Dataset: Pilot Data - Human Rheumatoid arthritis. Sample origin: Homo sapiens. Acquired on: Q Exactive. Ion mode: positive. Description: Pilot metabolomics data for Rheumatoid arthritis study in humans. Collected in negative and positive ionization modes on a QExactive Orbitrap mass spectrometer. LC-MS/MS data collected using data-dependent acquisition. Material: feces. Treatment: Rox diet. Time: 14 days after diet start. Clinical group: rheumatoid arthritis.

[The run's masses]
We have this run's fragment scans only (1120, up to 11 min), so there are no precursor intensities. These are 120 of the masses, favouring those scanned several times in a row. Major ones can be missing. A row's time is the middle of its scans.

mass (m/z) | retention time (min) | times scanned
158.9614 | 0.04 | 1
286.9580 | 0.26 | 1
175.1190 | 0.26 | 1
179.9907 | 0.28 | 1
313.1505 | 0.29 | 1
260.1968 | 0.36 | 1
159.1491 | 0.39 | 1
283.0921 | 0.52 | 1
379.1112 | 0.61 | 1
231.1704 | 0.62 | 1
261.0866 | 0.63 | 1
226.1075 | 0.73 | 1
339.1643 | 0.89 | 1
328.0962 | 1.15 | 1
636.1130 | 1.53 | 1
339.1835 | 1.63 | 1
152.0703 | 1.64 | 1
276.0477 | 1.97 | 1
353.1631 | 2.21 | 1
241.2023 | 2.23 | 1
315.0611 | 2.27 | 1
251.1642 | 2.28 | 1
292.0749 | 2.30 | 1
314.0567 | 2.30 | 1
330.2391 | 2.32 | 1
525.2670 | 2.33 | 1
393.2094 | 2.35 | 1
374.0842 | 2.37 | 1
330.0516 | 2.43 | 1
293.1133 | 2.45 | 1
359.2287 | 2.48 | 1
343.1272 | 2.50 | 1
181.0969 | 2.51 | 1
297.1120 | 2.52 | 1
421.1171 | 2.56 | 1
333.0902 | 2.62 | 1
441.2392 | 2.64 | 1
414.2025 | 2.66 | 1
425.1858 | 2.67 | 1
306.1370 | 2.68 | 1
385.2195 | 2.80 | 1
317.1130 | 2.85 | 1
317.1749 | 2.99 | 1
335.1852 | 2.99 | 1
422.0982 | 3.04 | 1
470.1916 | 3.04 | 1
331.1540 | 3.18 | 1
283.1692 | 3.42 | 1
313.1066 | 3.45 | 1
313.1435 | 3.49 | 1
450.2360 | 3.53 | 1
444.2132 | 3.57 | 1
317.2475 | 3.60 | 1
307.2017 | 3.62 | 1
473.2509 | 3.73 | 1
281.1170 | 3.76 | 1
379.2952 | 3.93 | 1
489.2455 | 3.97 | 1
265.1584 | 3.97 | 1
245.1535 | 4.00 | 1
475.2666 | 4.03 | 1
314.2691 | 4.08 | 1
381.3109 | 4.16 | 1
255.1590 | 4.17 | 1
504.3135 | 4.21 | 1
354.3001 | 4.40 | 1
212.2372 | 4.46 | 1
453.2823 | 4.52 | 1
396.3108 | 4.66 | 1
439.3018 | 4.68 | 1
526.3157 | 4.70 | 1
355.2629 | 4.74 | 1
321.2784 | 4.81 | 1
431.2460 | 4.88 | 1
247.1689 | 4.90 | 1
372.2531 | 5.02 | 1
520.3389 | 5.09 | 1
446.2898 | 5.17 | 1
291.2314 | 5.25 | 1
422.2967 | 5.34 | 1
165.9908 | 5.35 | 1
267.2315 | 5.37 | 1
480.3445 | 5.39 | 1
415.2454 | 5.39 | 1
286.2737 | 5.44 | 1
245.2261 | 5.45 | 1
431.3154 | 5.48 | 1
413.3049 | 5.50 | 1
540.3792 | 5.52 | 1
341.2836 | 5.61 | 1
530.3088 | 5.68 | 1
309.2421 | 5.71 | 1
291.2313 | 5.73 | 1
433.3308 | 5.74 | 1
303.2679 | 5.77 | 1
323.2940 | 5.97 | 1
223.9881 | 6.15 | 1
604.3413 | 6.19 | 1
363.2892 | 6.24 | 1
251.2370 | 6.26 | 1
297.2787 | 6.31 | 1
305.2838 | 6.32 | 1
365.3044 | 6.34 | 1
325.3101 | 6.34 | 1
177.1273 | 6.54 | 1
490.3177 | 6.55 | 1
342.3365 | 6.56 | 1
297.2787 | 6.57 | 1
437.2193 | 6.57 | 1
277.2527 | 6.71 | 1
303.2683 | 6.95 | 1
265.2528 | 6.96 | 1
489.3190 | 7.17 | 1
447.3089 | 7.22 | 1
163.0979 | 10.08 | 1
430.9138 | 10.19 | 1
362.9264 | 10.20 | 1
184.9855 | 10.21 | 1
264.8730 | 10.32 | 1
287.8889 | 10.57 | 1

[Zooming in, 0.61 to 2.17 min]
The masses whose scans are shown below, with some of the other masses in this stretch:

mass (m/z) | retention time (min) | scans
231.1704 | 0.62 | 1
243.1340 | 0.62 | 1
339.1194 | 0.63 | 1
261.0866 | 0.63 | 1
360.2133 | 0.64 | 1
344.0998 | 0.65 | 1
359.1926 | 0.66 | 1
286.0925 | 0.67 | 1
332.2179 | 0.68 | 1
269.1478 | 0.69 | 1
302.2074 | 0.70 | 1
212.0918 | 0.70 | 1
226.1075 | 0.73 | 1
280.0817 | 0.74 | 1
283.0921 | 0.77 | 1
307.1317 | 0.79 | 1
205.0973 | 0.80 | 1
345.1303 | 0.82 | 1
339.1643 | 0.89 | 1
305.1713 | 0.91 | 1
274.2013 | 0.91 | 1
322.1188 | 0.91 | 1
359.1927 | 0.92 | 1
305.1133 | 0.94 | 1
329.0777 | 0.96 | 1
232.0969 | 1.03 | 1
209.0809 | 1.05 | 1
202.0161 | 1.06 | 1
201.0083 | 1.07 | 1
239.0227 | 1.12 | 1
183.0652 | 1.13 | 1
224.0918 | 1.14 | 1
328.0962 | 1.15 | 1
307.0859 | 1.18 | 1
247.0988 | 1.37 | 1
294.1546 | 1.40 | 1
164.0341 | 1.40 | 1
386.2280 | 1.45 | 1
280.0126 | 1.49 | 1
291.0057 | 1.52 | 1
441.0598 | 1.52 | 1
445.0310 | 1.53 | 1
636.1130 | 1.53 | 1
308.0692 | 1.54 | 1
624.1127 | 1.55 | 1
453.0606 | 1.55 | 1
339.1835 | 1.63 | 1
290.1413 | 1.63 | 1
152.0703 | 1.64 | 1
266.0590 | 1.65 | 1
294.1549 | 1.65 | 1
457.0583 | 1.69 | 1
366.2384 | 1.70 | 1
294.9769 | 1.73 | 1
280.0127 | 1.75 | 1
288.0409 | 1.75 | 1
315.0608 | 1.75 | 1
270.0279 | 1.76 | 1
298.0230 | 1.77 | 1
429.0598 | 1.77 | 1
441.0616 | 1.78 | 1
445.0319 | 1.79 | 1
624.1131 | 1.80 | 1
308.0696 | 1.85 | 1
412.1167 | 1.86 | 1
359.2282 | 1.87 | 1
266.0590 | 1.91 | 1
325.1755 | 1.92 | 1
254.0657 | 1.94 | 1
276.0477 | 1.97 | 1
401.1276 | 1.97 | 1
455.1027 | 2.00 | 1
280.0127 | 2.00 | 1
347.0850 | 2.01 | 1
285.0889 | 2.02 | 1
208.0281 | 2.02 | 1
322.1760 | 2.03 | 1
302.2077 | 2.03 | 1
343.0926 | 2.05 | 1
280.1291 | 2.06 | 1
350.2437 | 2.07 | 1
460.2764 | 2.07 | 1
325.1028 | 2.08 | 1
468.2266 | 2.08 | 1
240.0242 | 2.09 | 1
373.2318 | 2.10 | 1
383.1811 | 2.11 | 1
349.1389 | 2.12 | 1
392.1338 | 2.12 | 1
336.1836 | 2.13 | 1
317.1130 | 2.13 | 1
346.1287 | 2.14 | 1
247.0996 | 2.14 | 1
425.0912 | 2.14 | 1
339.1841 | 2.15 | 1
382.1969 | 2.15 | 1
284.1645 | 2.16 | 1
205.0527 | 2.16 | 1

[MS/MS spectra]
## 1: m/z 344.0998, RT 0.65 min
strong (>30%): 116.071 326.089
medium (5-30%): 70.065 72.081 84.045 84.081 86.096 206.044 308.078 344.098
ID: C18H15N3NaO3+; most likely C18H15N3O3 as [M+Na]+. No structure assigned. This ion alone may not settle the call. Estimated probability 0.81.
Assigned peaks: 70.065 C4H8N+ | 84.045 C4H6NO+ | 326.089 C18H13N3NaO2+ | 344.098 C18H15N3NaO3+ (precursor)

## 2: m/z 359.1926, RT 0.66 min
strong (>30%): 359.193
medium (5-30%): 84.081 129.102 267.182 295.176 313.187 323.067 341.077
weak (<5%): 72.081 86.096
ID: Best ion formula, uncertain: C15H27N4O6+. A better scan would help confirm this. Estimated probability 0.71.
Assigned peaks: 72.081 C4H10N+ | 84.081 C5H10N+ | 86.096 C5H12N+ | 129.102 C6H13N2O+ | 267.182 C13H23N4O2+ | 295.176 C14H23N4O3+ | 313.187 C14H25N4O4+ | 359.193 C15H27N4O6+ (precursor)

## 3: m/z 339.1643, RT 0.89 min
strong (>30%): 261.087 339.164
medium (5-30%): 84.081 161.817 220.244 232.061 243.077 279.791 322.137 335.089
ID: Fragments with one fitting formula: 84.081 C5H10N+. Often a marker: 84.081 (lysine or pipecolate immonium); isomers are possible.

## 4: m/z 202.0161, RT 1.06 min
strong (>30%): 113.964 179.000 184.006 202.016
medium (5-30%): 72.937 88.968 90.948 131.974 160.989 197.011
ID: Probably not a sample metabolite as such: iron adduct ion, FeC6H12NO3+. Estimated probability 0.88.

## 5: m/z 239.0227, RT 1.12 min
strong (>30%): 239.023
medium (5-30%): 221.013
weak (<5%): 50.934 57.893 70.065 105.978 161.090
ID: Precursor loses H2O to 221.013.

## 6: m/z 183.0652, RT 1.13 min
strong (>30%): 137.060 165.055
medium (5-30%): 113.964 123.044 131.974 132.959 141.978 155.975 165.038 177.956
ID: [M+H]+ of C9H10O4; best candidate, uncertain: 3,5-Dihydroxyphenylpropionoic acid, O=C(O)CCc1cc(O)cc(O)c1. Estimated probability 0.60.
Chance of each structure for C9H10O4 [M+H]+: 3,5-Dihydroxyphenylpropionoic acid, O=C(O)CCc1cc(O)cc(O)c1 (0.60) | none of these (0.40)
Assigned peaks: 123.044 C7H7O2+ | 137.060 C8H9O2+ | 165.055 C9H9O3+

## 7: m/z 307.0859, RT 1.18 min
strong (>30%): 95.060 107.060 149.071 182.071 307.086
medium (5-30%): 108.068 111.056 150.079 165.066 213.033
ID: Best ion formula, uncertain: C13H15N4O3S+. Estimated probability 0.60.
Assigned peaks: 95.060 C5H7N2+ | 107.060 C6H7N2+ | 111.056 C5H7N2O+ | 149.071 C8H9N2O+ | 150.079 C8H10N2O+• | 165.066 C8H9N2O2+ | 182.071 C11H8N3+ | 213.033 C8H9N2O3S+ | 307.086 C13H15N4O3S+ (precursor)

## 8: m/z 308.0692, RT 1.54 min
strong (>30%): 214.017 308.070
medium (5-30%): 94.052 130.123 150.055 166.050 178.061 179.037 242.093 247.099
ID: Unknown.

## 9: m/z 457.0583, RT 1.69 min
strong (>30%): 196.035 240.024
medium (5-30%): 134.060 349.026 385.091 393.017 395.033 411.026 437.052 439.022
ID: Tentative formulas, best first: C21H12F3N4O3S+ 0.12.

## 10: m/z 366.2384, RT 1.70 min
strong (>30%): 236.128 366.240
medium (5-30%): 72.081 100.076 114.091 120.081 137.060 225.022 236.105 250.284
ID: C19H32N3O4+; most likely C19H31N3O4 as [M+H]+. No structure assigned. Estimated probability 0.86.
Chance of each structure for C19H31N3O4 [M+H]+: COc1cc(CCC(=O)NCCCNCCCCNC(C)=O)ccc1O (in silico) (0.13) | COc1cc(CCC(=O)NCCCCNCCCNC(C)=O)ccc1O (in silico) (0.04) | none of these (0.83)
Assigned peaks: 72.081 C4H10N+ | 100.076 C5H10NO+ | 114.091 C6H12NO+ | 120.081 C8H10N+ | 137.060 C8H9O2+ | 236.105 C13H16O4+• | 236.128 C13H18NO3+ | 366.240 C19H32N3O4+ (precursor)

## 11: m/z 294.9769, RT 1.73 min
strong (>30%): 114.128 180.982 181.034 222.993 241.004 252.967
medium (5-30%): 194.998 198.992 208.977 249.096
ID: Probably not a sample metabolite as such: iron adduct ion, FeC10H9NO6+. Estimated probability 0.75.

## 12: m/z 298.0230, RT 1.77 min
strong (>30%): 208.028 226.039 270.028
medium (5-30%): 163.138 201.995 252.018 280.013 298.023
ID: Precursor loses H2O to 280.013, CO to 270.028, CH2O2 to 252.018. Tentative formulas, best first: C8H14NO7P2+ 0.11.

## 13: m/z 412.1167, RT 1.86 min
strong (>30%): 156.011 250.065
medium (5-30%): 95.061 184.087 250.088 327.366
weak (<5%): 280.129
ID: C17H22N3O7S+; most likely C17H21N3O7S as [M+H]+. No structure assigned. Estimated probability 0.97.
Chance of each structure for C17H21N3O7S [M+H]+: O=S(=O)(Nc1ccccn1)c1ccc(NC2OC(CO)C(O)C(O)C2O)cc1 (0.25) | Nc1ccc(S(=O)(=O)N(c2ccccn2)C2OC(CO)C(O)C(O)C2O)cc1 (in silico) (0.05) | none of these (0.70)
Assigned peaks: 95.061 C5H7N2+ | 156.011 C6H6NO2S+ | 184.087 C11H10N3+ | 250.065 C11H12N3O2S+ | 280.129 C13H18N3O4+

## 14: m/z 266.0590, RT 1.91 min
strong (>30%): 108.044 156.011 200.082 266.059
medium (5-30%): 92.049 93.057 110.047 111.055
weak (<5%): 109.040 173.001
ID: C11H12N3O3S+; most likely C11H11N3O3S as [M+H]+. No structure assigned. Estimated probability 0.99.
Chance of each structure for C11H11N3O3S [M+H]+: 5-Hydroxysulfapyridine, Nc1ccc(S(=O)(=O)Nc2ccc(O)cn2)cc1 (0.36) | Nc1ccc(S(=O)(=O)Nc2ncccc2O)cc1 (in silico) (0.05) | none of these (0.59)
Assigned peaks: 92.049 C6H6N+ | 108.044 C6H6NO+ | 110.047 C5H6N2O+• | 111.055 C5H7N2O+ | 156.011 C6H6NO2S+ | 173.001 C5H5N2O3S+ | 200.082 C11H10N3O+ | 266.059 C11H12N3O3S+ (precursor)

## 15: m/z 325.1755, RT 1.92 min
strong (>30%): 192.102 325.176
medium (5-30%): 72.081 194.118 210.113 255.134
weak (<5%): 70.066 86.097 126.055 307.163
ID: Best ion formula, uncertain: C16H25N2O5+. This ion alone may not settle the call. Estimated probability 0.67.
Assigned peaks: 70.066 C4H8N+ | 72.081 C4H10N+ | 86.097 C5H12N+ | 126.055 C6H8NO2+ | 192.102 C11H14NO2+ | 194.118 C11H16NO2+ | 210.113 C11H16NO3+ | 255.134 C12H19N2O4+ | 325.176 C16H25N2O5+ (precursor)

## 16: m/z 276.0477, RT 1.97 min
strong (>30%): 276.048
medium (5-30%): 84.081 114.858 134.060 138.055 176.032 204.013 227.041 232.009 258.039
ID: Composition C11H11NNaO6+; not identified further. This ion alone may not settle the call.

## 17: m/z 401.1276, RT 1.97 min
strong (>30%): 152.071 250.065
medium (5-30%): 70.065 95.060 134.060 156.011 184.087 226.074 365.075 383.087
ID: C19H21N4O4S+; most likely C19H20N4O4S as [M+H]+. No structure assigned. Estimated probability 0.95.
Chance of each structure for C19H20N4O4S [M+H]+: Cc1ncc(CO)c(CNc2ccc(S(=O)(=O)Nc3ccccn3)cc2)c1O (in silico) (0.22) | none of these (0.78)
Assigned peaks: 70.065 C4H8N+ | 95.060 C5H7N2+ | 134.060 C8H8NO+ | 152.071 C8H10NO2+ | 156.011 C6H6NO2S+ | 184.087 C11H10N3+ | 250.065 C11H12N3O2S+

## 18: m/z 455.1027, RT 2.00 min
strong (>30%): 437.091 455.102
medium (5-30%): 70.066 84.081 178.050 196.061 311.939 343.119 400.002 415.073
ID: The ion is best explained as C16H14F3N8O5+.
Assigned peaks: 70.066 C4H8N+ | 84.081 C5H10N+ | 343.119 C15H14FN7O2+• | 415.073 C13H10F3N8O5+ | 437.091 C16H12F3N8O4+ | 455.102 C16H14F3N8O5+ (precursor)

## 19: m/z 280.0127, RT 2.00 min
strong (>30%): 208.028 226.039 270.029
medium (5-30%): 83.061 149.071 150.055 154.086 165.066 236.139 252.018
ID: Precursor loses CO to 252.018.

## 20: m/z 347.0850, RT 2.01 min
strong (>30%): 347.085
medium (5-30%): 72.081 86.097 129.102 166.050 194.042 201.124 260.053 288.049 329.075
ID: C14H16N2NaO7+; most likely C14H16N2O7 as [M+Na]+. No structure assigned. Estimated probability 0.92. Likely class: Carboxylic acids and derivatives. This ion alone may not settle the call.
Assigned peaks: 72.081 C4H10N+ | 86.097 C5H12N+ | 129.102 C6H13N2O+ | 166.050 C8H8NO3+ | 194.042 C7H9NNaO4+ | 260.053 C11H11NNaO5+ | 288.049 C12H11NNaO6+ | 329.075 C14H14N2NaO6+ | 347.085 C14H16N2NaO7+ (precursor)

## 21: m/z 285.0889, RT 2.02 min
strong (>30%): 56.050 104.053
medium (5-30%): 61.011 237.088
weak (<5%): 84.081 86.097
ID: [M+H]+ of C12H16N2O4S; best candidate, uncertain: CSCCC(N)C(=O)Nc1ccc(O)c(C(=O)O)c1. Estimated probability 0.53. Likely class: Carboxylic acids and derivatives.
Chance of each structure for C12H16N2O4S [M+H]+: CSCCC(N)C(=O)Nc1ccc(O)c(C(=O)O)c1 (0.53) | none of these (0.47)
Assigned peaks: 56.050 C3H6N+ | 61.011 C2H5S+ | 84.081 C5H10N+ | 104.053 C4H10NS+ | 237.088 C11H13N2O4+

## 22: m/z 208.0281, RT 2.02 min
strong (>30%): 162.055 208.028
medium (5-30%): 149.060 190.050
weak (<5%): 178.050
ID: Probably not a sample metabolite as such: calcium adduct ion, CaC8H10NO3+. Estimated probability 0.52.

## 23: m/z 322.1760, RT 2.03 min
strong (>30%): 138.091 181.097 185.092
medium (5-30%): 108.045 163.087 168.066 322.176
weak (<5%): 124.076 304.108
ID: Best ion formula, uncertain: C16H24N3O4+. This ion alone may not settle the call. Estimated probability 0.57.
Assigned peaks: 108.045 C6H6NO+ | 124.076 C7H10NO+ | 138.091 C8H12NO+ | 163.087 C9H11N2O+ | 168.066 C8H10NO3+ | 181.097 C9H13N2O2+ | 185.092 C8H13N2O3+ | 322.176 C16H24N3O4+ (precursor)

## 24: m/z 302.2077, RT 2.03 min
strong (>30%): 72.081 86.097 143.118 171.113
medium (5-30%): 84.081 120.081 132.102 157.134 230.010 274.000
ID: C14H28N3O4+; most likely C14H27N3O4 as [M+H]+. No structure assigned. Estimated probability 0.98.
Chance of each structure for C14H27N3O4 [M+H]+: Ala-Val-Ile, CCC(C)C(NC(=O)C(NC(=O)C(C)N)C(C)C)C(=O)O (0.17) | Ala-Val-Leu, CC(C)CC(NC(=O)C(NC(=O)C(C)N)C(C)C)C(=O)O (0.12) | none of these (0.71)
Assigned peaks: 72.081 C4H10N+ | 84.081 C5H10N+ | 86.097 C5H12N+ | 120.081 C8H10N+ | 132.102 C6H14NO2+ | 143.118 C7H15N2O+ | 157.134 C8H17N2O+ | 171.113 C8H15N2O2+

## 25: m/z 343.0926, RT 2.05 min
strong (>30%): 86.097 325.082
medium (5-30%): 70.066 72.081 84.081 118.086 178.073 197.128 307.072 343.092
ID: Formula C17H14N2O6 ([M+H]+), rings plus double bonds: 12. No structure assigned.
Assigned peaks: 70.066 C4H8N+ | 307.072 C17H11N2O4+ | 325.082 C17H13N2O5+ | 343.092 C17H15N2O6+ (precursor)

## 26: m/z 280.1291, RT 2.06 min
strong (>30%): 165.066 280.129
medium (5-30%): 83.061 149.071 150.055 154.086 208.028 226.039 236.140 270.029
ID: Precursor loses CO2 to 236.140. Fragments with one fitting formula: 154.086 C8H12NO2+, 83.061 C4H7N2+.

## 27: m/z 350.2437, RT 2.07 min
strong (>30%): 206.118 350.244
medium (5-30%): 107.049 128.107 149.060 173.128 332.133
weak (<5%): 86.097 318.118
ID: C19H32N3O3+; most likely C19H31N3O3 as [M+H]+. No structure assigned. Estimated probability 0.73.
Chance of each structure for C19H31N3O3 [M+H]+: CCC(=O)NCCCCNCCCNC(=O)CCc1ccc(O)cc1 (in silico) (0.17) | none of these (0.83)
Assigned peaks: 107.049 C7H7O+ | 128.107 C7H14NO+ | 149.060 C9H9O2+ | 173.128 C8H17N2O2+ | 206.118 C12H16NO2+ | 350.244 C19H32N3O3+ (precursor)

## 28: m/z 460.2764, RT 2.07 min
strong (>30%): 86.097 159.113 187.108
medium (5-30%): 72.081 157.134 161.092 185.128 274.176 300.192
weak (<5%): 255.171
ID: C20H38N5O7+; most likely C20H37N5O7 as [M+H]+. No structure assigned. Estimated probability 0.96.
Chance of each structure for C20H37N5O7 [M+H]+: CCC(C)C(NC(=O)C(NC(=O)C(N)CO)C(C)C)C(=O)NC(C)C(=O)NC(C)C(=O)O (in silico) (0.11) | none of these (0.89)
Assigned peaks: 72.081 C4H10N+ | 86.097 C5H12N+ | 157.134 C8H17N2O+ | 159.113 C7H15N2O2+ | 161.092 C6H13N2O3+ | 185.128 C9H17N2O2+ | 187.108 C8H15N2O3+ | 255.171 C13H23N2O3+ | 274.176 C12H24N3O4+ | 300.192 C14H26N3O4+

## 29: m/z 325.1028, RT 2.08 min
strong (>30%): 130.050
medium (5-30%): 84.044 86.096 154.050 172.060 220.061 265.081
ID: Comes out with scan 20, and the two masses fit one molecule, C14H16N2O7, as [M+Na]+ there and [M+H]+ here. The ion is then C14H17N2O7+.
Chance of each structure for C14H16N2O7 [M+H]+: CC(=O)NC(CCC(=O)Nc1ccc(O)c(C(=O)O)c1)C(=O)O (in silico) (0.15) | CC(=O)NC(CCC(=O)Nc1cc(O)cc(C(=O)O)c1)C(=O)O (in silico) (0.03) | none of these (0.82)
Assigned peaks: 84.044 C4H6NO+ | 86.096 C5H12N+ | 130.050 C5H8NO3+ | 154.050 C7H8NO3+ | 172.060 C7H10NO4+ | 220.061 C11H10NO4+ | 265.081 C12H13N2O5+

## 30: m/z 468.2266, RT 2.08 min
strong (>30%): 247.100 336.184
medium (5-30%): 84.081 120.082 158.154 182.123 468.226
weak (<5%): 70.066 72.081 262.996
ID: Precursor loses C5H8O4 to 336.184. Fragments with one fitting formula: 158.154 C9H20NO+, 84.081 C5H10N+.

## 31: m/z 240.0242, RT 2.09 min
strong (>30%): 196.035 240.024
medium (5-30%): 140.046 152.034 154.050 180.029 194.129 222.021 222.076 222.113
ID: Precursor loses CO2 to 196.035. Fragments with one fitting formula: 140.046 C5H6N3O2+.

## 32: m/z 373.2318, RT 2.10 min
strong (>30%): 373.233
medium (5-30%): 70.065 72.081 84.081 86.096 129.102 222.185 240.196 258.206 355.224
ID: Tentative formulas, best first: C18H33N2O6+ 0.75. If right, neutral C18H32N2O6, [M+H]+. Under C18H33N2O6+: fragment formulas: 258.206 C14H28NO3+, 240.196 C14H26NO2+, 222.185 C14H24NO+, 129.102 C6H13N2O+, 86.096 C5H12N+, 84.081 C5H10N+, 72.081 C4H10N+, 70.065 C4H8N+.

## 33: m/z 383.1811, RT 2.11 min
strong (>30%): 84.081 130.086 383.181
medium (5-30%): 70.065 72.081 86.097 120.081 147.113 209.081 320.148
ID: C18H27N2O7+; most likely C18H26N2O7 as [M+H]+. No structure assigned. Estimated probability 0.72.
Assigned peaks: 70.065 C4H8N+ | 72.081 C4H10N+ | 84.081 C5H10N+ | 86.097 C5H12N+ | 120.081 C8H10N+ | 130.086 C6H12NO2+ | 147.113 C6H15N2O2+ | 209.081 C11H13O4+ | 320.148 C17H22NO5+ | 383.181 C18H27N2O7+ (precursor)

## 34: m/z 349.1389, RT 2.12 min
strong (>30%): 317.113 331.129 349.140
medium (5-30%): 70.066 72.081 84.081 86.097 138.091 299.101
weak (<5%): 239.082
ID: C17H21N2O6+; most likely C17H20N2O6 as [M+H]+. No structure assigned. Estimated probability 0.84.
Assigned peaks: 70.066 C4H8N+ | 72.081 C4H10N+ | 84.081 C5H10N+ | 86.097 C5H12N+ | 138.091 C8H12NO+ | 239.082 C14H11N2O2+ | 317.113 C16H17N2O5+ | 331.129 C17H19N2O5+ | 349.140 C17H21N2O6+ (precursor)

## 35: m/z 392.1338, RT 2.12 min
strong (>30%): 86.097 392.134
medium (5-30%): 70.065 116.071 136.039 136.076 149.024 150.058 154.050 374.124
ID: Best ion formula, uncertain: C19H22NO8+. Estimated probability 0.59.
Assigned peaks: 70.065 C4H8N+ | 86.097 C5H12N+ | 116.071 C5H10NO2+ | 136.039 C7H6NO2+ | 136.076 C8H10NO+ | 149.024 C8H5O3+ | 154.050 C7H8NO3+ | 374.124 C19H20NO7+ | 392.134 C19H22NO8+ (precursor)

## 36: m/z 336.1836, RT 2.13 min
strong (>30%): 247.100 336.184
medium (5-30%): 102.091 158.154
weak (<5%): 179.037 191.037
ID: Hydroxychloroquine, C18H26ClN3O, [M+H]+, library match (level 2). SMILES n1ccc(NC(C)CCCN(CC)CCO)c2ccc(Cl)cc12.
Assigned peaks: 102.091 C5H12NO+ | 158.154 C9H20NO+ | 179.037 C9H8ClN2+ | 191.037 C10H8ClN2+ | 247.100 C14H16ClN2+ | 336.184 C18H27ClN3O+ (precursor)

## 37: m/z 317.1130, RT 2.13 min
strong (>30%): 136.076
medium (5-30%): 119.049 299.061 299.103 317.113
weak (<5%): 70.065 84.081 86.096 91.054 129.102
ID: Composition C16H17N2O5+; not identified further. Estimated probability 0.96.
Assigned peaks: 84.081 C5H10N+ | 119.049 C8H7O+ | 136.076 C8H10NO+ | 299.103 C16H15N2O4+ | 317.113 C16H17N2O5+ (precursor)

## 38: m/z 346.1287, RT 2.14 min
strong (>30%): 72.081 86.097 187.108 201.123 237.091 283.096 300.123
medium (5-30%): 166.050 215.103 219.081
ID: C18H20NO6+; most likely C18H19NO6 as [M+H]+. No structure assigned. A better scan would help confirm this. Estimated probability 0.81.
Assigned peaks: 72.081 C4H10N+ | 86.097 C5H12N+ | 166.050 C8H8NO3+ | 219.081 C16H11O+ | 237.091 C16H13O2+ | 283.096 C17H15O4+ | 300.123 C17H18NO4+

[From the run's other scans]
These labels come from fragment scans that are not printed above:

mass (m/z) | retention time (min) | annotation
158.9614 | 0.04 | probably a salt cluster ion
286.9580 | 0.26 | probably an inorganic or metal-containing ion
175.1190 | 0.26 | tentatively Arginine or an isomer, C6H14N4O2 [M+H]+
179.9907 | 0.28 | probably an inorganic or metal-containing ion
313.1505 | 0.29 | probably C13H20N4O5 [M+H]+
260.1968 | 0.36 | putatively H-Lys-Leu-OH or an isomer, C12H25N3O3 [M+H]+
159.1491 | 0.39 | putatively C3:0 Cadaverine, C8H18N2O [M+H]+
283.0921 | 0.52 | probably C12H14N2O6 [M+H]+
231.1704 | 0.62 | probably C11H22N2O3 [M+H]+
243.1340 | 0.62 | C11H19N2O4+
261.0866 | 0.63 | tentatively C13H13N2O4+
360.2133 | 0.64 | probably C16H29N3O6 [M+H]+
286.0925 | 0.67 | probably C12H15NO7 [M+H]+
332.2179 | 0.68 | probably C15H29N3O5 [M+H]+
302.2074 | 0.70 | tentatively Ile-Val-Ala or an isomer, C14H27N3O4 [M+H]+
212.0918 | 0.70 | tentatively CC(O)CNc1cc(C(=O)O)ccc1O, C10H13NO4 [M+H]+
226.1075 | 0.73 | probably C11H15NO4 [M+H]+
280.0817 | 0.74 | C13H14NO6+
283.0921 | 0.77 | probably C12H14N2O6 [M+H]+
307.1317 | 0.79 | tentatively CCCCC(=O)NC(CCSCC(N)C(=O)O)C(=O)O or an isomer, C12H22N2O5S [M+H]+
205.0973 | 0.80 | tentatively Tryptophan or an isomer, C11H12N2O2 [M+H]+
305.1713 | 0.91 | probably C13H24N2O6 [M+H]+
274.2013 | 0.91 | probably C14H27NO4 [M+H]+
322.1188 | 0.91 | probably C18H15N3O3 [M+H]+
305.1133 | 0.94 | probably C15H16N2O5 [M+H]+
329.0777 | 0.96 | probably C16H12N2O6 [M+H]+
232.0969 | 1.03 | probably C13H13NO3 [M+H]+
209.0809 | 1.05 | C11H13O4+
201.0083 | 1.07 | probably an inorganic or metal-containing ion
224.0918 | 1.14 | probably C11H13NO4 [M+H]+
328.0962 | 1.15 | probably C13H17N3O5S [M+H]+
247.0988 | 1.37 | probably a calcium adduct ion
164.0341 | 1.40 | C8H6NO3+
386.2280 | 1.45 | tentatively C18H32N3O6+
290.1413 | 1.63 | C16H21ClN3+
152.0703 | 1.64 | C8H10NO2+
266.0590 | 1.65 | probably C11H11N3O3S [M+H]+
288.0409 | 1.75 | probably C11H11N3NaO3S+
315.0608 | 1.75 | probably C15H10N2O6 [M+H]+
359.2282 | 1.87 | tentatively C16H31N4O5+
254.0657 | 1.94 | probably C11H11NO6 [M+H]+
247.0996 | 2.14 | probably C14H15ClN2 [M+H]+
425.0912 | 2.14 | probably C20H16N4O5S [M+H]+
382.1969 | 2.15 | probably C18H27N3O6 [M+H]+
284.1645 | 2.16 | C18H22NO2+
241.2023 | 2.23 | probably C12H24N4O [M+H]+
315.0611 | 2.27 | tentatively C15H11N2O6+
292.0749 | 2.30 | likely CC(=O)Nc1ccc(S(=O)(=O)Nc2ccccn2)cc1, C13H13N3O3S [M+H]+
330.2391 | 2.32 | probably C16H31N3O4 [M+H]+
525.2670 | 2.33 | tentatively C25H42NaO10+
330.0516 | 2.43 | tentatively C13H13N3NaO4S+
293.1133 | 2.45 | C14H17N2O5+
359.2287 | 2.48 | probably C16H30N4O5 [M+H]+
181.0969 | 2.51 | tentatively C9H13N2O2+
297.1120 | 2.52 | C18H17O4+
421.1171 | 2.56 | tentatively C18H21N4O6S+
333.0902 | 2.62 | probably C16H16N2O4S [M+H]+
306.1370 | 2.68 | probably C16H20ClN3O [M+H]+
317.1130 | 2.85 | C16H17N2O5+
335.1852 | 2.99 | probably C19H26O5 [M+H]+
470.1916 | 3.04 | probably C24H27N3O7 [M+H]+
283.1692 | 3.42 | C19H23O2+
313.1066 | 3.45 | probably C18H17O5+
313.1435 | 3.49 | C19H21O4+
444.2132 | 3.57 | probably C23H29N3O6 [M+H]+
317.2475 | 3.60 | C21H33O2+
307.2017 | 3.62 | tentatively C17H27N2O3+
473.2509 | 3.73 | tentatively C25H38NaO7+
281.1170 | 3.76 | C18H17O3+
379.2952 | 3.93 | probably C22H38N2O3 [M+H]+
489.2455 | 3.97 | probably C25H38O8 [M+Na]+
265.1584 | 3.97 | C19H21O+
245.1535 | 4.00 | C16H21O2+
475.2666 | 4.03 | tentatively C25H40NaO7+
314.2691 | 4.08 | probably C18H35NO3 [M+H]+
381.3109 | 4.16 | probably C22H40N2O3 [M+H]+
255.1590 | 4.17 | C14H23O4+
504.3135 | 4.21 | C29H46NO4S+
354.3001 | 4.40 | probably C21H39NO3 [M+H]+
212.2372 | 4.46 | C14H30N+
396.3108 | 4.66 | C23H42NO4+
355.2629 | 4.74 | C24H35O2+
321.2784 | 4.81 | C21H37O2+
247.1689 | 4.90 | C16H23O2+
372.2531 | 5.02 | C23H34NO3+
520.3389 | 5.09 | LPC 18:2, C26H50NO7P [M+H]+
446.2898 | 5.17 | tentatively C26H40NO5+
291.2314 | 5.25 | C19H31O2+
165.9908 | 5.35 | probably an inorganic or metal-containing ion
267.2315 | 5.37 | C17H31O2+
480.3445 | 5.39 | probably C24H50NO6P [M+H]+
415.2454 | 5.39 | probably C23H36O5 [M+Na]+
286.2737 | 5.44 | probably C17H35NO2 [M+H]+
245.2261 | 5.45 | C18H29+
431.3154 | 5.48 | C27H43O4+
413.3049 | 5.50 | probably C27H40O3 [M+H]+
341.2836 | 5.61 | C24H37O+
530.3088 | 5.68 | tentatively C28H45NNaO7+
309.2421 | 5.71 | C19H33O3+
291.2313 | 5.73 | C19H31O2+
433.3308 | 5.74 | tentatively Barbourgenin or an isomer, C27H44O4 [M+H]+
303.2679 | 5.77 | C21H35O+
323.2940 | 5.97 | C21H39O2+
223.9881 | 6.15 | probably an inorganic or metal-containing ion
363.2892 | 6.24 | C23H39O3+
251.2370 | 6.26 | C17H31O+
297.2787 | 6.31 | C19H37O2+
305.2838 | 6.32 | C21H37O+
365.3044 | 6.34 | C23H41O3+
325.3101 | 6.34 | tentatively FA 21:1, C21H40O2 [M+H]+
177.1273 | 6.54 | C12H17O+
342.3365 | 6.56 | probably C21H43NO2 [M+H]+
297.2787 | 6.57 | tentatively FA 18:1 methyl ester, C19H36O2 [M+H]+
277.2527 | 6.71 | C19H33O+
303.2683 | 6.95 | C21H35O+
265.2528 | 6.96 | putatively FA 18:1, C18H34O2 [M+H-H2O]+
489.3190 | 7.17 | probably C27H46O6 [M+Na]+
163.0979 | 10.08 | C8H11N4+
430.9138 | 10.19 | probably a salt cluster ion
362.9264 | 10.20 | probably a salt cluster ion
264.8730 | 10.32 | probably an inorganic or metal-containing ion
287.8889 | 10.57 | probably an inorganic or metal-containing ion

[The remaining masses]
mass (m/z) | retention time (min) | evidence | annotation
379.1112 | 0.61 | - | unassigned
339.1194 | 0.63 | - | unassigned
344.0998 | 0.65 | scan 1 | probably C18H15N3O3 [M+Na]+
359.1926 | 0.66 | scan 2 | tentatively C15H27N4O6+
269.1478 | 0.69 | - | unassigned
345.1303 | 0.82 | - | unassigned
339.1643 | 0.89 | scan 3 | unassigned
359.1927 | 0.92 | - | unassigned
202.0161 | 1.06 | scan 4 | probably an iron adduct ion
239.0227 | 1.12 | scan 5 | unassigned
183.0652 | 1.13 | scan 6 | tentatively 3,5-Dihydroxyphenylpropionoic acid, C9H10O4 [M+H]+
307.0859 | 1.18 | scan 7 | tentatively C13H15N4O3S+
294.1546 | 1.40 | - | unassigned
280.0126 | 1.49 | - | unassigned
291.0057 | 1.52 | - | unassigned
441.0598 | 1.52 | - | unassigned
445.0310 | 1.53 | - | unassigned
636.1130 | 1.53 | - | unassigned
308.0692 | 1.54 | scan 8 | unassigned
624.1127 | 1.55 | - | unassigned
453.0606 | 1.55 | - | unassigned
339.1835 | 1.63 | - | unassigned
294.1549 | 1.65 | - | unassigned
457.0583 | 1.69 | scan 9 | unassigned
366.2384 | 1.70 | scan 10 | probably C19H31N3O4 [M+H]+
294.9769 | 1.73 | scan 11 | probably an iron adduct ion
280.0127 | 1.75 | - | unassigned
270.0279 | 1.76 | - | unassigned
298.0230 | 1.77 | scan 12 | unassigned
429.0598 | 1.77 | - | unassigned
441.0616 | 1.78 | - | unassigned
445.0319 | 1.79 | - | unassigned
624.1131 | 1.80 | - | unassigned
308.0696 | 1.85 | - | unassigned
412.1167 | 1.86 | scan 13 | probably C17H21N3O7S [M+H]+
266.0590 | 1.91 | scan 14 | probably C11H11N3O3S [M+H]+
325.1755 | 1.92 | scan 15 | tentatively C16H25N2O5+
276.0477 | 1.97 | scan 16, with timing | probably [M+Na]+ of the molecule that gives 254.0657 (C11H11NO6)
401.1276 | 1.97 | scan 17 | probably C19H20N4O4S [M+H]+
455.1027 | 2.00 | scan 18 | C16H14F3N8O5+
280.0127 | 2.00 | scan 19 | unassigned
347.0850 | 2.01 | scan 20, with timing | probably [M+Na]+ of the molecule that gives 325.1028 (C14H16N2O7)
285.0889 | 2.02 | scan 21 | tentatively CSCCC(N)C(=O)Nc1ccc(O)c(C(=O)O)c1, C12H16N2O4S [M+H]+
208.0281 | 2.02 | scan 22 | probably a calcium adduct ion
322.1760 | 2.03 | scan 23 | tentatively C16H24N3O4+
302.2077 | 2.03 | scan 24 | probably C14H27N3O4 [M+H]+
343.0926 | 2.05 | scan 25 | probably C17H14N2O6 [M+H]+
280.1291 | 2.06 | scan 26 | unassigned
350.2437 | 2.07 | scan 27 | probably C19H31N3O3 [M+H]+
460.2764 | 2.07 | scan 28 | probably C20H37N5O7 [M+H]+
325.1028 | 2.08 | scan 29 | probably C14H16N2O7 [M+H]+
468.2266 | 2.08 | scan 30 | unassigned
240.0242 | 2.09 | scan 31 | unassigned
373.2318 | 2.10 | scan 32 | unassigned
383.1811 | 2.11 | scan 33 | probably C18H26N2O7 [M+H]+
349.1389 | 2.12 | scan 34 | probably C17H20N2O6 [M+H]+
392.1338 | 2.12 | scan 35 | tentatively C19H22NO8+
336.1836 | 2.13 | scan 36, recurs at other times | putatively Hydroxychloroquine, C18H26ClN3O [M+H]+ (perhaps background, or a peak's tail)
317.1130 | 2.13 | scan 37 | C16H17N2O5+
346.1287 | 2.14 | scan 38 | probably C18H19NO6 [M+H]+
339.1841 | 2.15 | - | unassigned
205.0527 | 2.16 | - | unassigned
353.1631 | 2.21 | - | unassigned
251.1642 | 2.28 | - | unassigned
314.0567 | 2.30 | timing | probably [M+Na]+ of the molecule that gives 292.0749 (likely CC(=O)Nc1ccc(S(=O)(=O)Nc2ccccn2)cc1)
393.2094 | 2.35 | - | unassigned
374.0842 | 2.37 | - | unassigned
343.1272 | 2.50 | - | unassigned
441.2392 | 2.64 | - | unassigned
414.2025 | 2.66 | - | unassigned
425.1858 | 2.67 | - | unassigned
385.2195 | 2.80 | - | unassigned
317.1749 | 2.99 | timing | probably [M+H-H2O]+ of the molecule that gives 335.1852 (C19H26O5)
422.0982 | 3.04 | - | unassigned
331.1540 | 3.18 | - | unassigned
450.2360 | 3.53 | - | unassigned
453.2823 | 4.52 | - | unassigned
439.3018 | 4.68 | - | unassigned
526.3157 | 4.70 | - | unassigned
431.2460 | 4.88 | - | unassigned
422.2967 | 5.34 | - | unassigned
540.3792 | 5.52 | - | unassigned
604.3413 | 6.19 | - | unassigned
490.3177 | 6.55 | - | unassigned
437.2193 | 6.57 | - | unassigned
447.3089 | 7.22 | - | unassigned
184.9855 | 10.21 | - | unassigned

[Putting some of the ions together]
- At 1.94 min, 2 masses probably come from one molecule, C11H11NO6: 254.0657 [M+H]+ and 276.0477 [M+Na]+.
- At 2.08 min, 2 masses probably come from one molecule, C14H16N2O7: 325.1028 [M+H]+ and 347.0850 [M+Na]+.
- At 2.30 min, 2 masses probably come from one molecule, likely CC(=O)Nc1ccc(S(=O)(=O)Nc2ccccn2)cc1 (C13H13N3O3S): 292.0749 [M+H]+ and 314.0567 [M+Na]+.
- At 2.99 min, 2 masses probably come from one molecule, C19H26O5: 335.1852 [M+H]+ and 317.1749 [M+H-H2O]+.